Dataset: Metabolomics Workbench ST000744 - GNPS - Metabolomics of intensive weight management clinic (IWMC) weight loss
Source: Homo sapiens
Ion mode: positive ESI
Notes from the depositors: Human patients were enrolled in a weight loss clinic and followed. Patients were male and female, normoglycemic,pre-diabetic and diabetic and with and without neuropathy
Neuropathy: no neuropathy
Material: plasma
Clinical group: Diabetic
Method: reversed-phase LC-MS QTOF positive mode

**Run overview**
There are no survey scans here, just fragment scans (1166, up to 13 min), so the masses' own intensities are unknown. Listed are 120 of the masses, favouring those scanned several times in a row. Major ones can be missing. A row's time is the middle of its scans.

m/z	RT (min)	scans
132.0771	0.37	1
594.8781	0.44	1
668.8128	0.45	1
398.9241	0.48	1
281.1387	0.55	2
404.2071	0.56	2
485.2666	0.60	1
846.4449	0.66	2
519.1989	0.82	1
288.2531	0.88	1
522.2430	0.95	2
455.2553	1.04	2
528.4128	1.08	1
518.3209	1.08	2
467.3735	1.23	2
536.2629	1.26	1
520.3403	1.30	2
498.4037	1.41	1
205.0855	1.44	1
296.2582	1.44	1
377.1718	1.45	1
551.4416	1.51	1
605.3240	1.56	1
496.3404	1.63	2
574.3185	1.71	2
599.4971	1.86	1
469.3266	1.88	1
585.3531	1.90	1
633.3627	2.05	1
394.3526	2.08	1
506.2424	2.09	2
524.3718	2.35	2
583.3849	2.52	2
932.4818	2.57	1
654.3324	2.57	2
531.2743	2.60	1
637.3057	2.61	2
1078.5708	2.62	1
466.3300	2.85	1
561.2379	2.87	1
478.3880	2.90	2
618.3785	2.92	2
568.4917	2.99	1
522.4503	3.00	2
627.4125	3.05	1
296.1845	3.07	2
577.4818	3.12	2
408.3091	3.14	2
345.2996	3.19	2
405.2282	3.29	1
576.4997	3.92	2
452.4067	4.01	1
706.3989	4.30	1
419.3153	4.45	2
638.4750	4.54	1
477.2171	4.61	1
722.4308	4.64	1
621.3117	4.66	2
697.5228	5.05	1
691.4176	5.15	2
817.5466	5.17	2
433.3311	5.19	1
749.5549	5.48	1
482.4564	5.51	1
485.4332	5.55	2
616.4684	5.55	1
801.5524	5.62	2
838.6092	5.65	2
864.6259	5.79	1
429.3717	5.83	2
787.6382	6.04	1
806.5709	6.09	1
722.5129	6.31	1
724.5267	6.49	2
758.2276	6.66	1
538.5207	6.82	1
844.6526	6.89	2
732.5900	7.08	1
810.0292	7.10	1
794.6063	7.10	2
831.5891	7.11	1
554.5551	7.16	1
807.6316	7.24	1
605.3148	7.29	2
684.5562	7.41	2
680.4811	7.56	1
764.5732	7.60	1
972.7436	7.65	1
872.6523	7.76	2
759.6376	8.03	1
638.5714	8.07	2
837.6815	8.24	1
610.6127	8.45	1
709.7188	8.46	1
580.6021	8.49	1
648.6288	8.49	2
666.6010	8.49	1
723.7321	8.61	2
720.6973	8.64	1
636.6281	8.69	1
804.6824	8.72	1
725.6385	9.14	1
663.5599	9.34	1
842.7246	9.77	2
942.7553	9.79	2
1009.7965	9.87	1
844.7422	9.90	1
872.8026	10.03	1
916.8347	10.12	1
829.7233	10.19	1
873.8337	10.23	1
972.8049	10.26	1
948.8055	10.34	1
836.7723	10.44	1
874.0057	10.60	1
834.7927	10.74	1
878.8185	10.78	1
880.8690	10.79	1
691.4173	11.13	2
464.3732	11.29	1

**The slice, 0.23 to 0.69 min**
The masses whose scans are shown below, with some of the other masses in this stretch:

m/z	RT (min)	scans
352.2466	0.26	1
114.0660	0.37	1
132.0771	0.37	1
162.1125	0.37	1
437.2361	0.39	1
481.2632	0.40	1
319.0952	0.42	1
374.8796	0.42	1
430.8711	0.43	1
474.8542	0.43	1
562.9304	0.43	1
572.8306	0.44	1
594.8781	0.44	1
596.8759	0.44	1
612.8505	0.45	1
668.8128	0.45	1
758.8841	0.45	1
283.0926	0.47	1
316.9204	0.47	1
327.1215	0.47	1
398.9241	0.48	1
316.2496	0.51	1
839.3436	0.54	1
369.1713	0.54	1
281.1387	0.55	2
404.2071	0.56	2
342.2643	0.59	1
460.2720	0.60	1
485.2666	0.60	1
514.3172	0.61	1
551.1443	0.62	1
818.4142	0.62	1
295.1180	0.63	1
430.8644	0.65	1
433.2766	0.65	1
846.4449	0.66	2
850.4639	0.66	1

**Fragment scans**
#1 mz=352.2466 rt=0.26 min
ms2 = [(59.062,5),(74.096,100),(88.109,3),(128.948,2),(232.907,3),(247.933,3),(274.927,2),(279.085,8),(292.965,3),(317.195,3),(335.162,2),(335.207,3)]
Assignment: By mass alone: 74.096 C4H12N+. Formula candidates: C20H34NO4+ 0.09.

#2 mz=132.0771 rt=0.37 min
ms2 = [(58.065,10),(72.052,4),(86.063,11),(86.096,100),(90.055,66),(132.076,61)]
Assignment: The ion is C4H10N3O2+.

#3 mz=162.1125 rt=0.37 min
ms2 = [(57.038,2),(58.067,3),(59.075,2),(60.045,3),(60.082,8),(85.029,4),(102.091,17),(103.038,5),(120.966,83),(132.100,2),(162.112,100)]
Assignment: The ion is C7H16NO3+.

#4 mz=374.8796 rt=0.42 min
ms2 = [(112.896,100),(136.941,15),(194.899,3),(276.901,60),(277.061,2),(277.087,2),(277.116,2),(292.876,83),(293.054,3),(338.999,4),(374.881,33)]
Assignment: Likely inorganic or metal-containing ion.

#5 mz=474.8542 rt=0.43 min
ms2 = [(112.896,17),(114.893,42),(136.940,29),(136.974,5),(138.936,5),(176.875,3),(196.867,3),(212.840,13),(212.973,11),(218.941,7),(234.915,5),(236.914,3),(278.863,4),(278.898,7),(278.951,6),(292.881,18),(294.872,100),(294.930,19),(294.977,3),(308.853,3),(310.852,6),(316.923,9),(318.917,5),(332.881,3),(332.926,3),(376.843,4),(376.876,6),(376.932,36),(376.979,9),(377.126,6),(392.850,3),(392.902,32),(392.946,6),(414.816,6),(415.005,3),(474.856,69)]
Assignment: Likely inorganic or metal-containing ion.

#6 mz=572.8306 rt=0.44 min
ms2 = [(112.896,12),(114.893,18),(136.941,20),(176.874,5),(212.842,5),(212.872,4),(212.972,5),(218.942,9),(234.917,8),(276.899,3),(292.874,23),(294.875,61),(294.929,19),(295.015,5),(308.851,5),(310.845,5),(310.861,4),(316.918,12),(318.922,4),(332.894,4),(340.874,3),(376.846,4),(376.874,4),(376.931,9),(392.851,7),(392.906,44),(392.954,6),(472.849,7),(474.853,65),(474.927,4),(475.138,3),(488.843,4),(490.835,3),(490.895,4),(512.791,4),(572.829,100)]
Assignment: Likely inorganic or metal-containing ion.

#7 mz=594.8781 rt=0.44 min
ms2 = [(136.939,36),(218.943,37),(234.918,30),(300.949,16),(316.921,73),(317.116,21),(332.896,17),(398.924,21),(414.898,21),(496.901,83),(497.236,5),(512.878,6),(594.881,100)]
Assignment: Likely inorganic or metal-containing ion.

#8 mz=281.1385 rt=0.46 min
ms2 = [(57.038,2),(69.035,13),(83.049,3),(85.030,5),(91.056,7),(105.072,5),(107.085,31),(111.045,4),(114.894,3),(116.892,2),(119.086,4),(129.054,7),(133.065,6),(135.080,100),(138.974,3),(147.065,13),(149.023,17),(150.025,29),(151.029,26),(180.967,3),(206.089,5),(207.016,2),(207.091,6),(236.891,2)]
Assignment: Precursor loses C6H10O4 to 135.080. Formula candidates: C15H21O5+ 0.65. If right, neutral C15H20O5, [M+H]+. Assuming C15H21O5+: assigned product ions: 149.023 C8H5O3+, 147.065 C6H11O4+, 135.080 C9H11O+, 133.065 C9H9O+, 129.054 C6H9O3+, 119.086 C9H11+, 107.085 C8H11+.

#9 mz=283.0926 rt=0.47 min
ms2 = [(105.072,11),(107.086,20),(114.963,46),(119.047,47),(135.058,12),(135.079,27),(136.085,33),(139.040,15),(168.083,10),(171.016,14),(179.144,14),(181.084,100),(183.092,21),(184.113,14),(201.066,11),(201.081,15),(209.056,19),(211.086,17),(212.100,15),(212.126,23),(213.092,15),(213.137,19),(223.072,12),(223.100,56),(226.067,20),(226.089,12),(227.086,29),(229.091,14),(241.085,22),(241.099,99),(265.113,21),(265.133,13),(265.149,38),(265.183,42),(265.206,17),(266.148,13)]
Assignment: Precursor loses C2H4O2 to 223.072. By mass alone: 107.086 C8H11+.

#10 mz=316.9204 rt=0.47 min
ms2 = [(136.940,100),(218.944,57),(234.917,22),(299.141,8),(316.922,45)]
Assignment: Reads as salt cluster ion (C4H9O8PNaK2+).

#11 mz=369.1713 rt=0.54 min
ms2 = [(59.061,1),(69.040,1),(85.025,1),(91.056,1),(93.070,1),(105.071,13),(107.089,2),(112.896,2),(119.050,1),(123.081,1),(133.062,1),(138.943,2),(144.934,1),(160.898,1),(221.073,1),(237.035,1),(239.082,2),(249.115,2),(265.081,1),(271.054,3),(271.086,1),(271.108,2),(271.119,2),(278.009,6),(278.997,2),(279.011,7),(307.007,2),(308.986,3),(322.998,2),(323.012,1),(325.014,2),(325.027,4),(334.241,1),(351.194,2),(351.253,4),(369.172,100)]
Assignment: By mass alone: 123.081 C8H11O+, 105.071 C8H9+, 93.070 C7H9+, 59.061 C2H7N2+.

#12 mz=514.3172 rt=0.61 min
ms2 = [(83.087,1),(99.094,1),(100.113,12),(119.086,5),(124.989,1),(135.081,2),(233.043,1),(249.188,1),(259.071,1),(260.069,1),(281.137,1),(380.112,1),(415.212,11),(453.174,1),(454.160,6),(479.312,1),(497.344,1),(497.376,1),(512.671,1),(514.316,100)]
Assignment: By mass alone: 135.081 C9H11O+, 119.086 C9H11+, 100.113 C6H14N+.

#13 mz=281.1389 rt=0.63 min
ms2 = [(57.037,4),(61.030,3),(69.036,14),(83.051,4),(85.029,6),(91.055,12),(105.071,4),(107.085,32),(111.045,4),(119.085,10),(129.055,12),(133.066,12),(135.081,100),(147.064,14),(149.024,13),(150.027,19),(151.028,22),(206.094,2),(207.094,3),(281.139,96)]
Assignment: Ion C15H21O5+, likely [M+H]+ of C15H20O5; structure open.
Peaks:
85.029: C4H5O2+
91.055: C7H7+
105.071: C8H9+
107.085: C8H11+
111.045: C6H7O2+
119.085: C9H11+
129.055: C6H9O3+
133.066: C9H9O+
135.081: C9H11O+
149.024: C8H5O3+
281.139: precursor

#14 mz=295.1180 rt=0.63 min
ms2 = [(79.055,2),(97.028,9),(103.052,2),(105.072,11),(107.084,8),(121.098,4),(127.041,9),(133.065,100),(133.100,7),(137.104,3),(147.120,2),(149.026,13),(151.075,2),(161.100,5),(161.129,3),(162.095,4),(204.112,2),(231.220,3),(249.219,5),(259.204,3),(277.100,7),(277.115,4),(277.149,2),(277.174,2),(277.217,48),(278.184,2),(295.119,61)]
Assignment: Ion C15H19O6+, likely [M+H]+ of C15H18O6; structure open. This scan alone may not settle the call.
Peaks:
97.028: C5H5O2+
133.065: C9H9O+
295.119: precursor

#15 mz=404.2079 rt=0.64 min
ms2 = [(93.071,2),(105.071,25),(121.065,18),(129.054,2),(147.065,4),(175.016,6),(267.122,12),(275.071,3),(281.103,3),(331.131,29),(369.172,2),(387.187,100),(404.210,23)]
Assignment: Ion formula probably C22H30NO6+.

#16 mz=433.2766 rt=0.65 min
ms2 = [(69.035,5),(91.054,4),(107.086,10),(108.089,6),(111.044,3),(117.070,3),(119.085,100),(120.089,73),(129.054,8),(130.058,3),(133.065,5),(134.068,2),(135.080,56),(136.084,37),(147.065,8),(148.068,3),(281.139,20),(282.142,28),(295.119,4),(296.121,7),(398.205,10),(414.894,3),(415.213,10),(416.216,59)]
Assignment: By mass alone: 119.085 C9H11+, 107.086 C8H11+.

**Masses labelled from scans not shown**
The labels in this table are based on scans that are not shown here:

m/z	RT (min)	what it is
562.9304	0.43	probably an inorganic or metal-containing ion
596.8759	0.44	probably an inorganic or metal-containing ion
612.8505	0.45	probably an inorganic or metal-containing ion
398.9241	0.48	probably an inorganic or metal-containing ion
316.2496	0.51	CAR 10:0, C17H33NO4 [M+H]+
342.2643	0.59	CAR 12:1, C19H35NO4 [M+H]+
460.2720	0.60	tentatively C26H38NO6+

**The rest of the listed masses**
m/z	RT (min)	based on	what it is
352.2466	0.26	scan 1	not assigned
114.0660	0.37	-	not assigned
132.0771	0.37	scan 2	probably C4H10N3O2+
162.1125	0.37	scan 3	probably C7H16NO3+
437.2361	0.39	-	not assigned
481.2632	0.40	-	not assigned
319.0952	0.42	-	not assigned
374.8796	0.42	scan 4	probably an inorganic or metal-containing ion
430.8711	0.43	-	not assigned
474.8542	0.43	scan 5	probably an inorganic or metal-containing ion
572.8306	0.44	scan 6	probably an inorganic or metal-containing ion
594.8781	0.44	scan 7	probably an inorganic or metal-containing ion
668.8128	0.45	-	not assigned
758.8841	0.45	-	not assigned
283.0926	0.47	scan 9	not assigned
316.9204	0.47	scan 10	probably a salt cluster ion
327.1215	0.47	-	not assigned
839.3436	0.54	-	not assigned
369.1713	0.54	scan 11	not assigned
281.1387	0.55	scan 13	probably C15H20O5 [M+H]+
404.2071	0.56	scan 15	tentatively C22H30NO6+
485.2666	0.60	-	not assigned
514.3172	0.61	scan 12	not assigned
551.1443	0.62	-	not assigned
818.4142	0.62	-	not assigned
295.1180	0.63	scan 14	probably C15H18O6 [M+H]+
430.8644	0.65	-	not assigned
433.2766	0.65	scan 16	not assigned
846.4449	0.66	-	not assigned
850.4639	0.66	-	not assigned